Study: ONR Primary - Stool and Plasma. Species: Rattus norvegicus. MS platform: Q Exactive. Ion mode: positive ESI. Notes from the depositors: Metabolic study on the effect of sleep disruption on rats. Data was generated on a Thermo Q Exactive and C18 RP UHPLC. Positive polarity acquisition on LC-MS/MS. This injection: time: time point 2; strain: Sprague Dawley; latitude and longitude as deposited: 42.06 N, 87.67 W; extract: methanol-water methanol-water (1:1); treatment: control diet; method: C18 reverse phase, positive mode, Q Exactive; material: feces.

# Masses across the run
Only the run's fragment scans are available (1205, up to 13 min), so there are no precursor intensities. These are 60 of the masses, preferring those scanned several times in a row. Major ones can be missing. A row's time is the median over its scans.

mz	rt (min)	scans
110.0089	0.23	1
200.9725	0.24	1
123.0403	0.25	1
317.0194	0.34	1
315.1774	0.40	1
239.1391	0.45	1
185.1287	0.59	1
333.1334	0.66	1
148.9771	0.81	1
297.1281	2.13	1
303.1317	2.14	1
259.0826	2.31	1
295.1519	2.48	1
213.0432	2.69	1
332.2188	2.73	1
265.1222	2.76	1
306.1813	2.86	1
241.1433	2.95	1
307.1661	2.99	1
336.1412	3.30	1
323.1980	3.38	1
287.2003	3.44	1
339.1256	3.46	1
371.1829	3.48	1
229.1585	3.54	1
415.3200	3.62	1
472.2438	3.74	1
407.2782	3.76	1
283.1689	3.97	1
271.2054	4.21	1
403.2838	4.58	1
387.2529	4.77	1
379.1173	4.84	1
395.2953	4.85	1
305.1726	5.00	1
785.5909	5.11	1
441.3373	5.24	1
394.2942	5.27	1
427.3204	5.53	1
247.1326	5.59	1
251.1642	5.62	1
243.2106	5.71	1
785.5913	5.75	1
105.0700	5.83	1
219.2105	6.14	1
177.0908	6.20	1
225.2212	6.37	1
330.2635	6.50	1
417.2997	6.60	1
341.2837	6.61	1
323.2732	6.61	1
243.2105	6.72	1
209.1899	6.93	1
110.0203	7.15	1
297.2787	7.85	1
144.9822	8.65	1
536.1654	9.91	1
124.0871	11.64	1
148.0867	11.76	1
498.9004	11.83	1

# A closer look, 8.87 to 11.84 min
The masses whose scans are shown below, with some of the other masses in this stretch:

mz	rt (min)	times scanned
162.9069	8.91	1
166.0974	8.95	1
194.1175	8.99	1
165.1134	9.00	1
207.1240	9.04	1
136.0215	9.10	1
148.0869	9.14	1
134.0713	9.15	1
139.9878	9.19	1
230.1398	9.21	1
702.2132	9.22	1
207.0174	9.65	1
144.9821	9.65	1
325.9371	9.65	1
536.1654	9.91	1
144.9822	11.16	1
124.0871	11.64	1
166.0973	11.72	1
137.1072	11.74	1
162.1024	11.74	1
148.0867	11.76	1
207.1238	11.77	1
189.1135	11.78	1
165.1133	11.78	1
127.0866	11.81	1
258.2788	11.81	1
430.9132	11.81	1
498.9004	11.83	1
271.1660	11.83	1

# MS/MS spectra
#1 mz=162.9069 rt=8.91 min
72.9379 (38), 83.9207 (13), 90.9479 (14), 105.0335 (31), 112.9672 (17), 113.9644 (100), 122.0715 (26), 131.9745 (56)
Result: Reads as inorganic or metal-containing ion. Confidence 0.80.

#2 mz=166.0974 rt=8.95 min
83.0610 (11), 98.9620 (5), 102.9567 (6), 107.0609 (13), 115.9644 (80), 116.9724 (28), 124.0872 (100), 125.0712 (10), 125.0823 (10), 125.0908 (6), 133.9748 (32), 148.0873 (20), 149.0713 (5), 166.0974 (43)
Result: C8H12N3O+; most likely C8H11N3O as [M+H]+. No structure assigned. This scan alone may not settle the call. Confidence 0.88.
Peak assignments:
  83.0610: C4H7N2+ (loss of C4H5NO)
  107.0609: C6H7N2+ (loss of C2H5NO)
  124.0872: C6H10N3+ (loss of C2H2O)
  125.0712: C6H9N2O+ (loss of C2H3N)
  148.0873: C8H10N3+ (loss of H2O)
  149.0713: C8H9N2O+ (loss of NH3)
  166.0974: C8H12N3O+ precursor

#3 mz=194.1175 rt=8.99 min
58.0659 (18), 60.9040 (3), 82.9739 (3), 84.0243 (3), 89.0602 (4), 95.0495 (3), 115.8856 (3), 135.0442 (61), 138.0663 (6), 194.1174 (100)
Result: Best ion formula, uncertain: C11H16NO2+. Confidence 0.66.
Candidates for C11H16NO2 [M]+, with the chance of each:
  (3-carboxyphenyl)methyl-trimethylazanium, C[N+](C)(C)Cc1cccc(C(=O)O)c1, p=0.47
  (4-carboxyphenyl)methyl-trimethylazanium, C[N+](C)(C)Cc1ccc(C(=O)O)cc1, p=0.05
  not listed, p=0.48
Peak assignments:
  58.0659: C3H8N+
  95.0495: C6H7O+ (loss of C5H9NO)
  135.0442: C8H7O2+ (loss of C3H9N)
  194.1174: C11H16NO2+ precursor

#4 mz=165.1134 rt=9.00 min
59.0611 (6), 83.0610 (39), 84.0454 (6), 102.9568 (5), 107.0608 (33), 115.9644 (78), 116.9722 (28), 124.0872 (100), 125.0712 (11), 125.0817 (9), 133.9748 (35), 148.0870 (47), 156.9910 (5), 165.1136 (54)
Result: Best ion formula, uncertain: C8H13N4+. Confidence 0.88.
Peak assignments:
  59.0611: C2H7N2+
  83.0610: C4H7N2+ (loss of C4H6N2)
  107.0608: C6H7N2+ (loss of C2H6N2)
  124.0872: C6H10N3+ (loss of C2H3N)
  125.0817: C5H9N4+ (loss of C3H4)
  148.0870: C8H10N3+ (loss of NH3)
  165.1136: C8H13N4+ precursor

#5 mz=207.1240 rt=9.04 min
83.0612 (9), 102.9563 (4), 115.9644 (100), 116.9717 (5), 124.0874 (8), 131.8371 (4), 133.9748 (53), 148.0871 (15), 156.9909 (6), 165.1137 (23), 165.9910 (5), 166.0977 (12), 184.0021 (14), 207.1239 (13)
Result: Ion formula C10H15N4O+; adduct and structure open. This scan alone may not settle the call. Much of the strong signal is not assigned to this ion.

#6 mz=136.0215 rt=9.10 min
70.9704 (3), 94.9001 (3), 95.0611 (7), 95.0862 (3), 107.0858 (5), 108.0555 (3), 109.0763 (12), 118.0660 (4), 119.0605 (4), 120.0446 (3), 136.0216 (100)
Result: No formula scored well. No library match.

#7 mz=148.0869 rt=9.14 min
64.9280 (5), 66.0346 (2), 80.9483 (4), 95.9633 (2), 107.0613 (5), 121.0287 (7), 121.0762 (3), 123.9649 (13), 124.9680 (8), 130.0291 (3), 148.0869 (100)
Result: Best ion formula, uncertain: C8H10N3+.

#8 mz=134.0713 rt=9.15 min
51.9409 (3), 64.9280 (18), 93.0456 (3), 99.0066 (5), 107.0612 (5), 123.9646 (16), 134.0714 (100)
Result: Ion formula C7H8N3+; adduct and structure open. This scan alone may not settle the call.

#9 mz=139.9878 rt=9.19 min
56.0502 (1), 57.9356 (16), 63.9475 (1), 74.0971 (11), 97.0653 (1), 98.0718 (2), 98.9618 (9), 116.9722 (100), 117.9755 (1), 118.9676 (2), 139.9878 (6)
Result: Reads as inorganic or metal-containing ion. This scan alone may not settle the call. Confidence 0.78.

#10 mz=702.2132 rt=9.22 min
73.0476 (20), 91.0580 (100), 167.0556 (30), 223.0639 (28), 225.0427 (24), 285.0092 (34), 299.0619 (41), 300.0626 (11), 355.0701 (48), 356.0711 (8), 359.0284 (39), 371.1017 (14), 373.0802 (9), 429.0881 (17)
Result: Reads as siloxane background ion. Confidence 0.95.

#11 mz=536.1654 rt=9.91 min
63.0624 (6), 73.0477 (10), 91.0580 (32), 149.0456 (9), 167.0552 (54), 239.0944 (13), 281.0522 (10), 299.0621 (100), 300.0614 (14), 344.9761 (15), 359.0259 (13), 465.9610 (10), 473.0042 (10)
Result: Reads as siloxane background ion. Confidence 0.95.

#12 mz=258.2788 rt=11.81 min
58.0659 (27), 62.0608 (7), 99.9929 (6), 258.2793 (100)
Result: C16H36NO+; most likely C16H35NO as [M+H]+. No structure assigned. Confidence 0.73.
Peak assignments:
  58.0659: C3H8N+
  62.0608: C2H8NO+
  258.2793: C16H36NO+ precursor

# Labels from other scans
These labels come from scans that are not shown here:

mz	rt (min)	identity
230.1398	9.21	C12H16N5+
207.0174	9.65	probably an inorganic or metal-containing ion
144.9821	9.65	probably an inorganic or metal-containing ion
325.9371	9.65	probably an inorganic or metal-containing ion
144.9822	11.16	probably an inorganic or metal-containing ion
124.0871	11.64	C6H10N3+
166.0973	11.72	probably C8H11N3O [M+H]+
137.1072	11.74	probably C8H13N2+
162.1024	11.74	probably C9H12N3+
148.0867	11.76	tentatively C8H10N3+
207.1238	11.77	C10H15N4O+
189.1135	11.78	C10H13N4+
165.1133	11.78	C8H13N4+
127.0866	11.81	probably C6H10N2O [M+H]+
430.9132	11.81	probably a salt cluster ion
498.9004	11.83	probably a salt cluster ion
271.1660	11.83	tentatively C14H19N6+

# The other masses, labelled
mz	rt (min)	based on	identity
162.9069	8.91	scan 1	probably an inorganic or metal-containing ion
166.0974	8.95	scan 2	probably C8H11N3O [M+H]+
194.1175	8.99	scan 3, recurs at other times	tentatively C11H16NO2+ (perhaps background, or a peak's tail)
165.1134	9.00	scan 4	tentatively C8H13N4+
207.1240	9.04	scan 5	probably C10H15N4O+ (the spectrum may be mixed)
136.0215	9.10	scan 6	not assigned
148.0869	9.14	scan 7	tentatively C8H10N3+
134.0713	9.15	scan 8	probably C7H8N3+
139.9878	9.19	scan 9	probably an inorganic or metal-containing ion
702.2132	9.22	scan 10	probably a siloxane background ion
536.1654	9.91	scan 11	probably a siloxane background ion
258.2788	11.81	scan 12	probably C16H35NO [M+H]+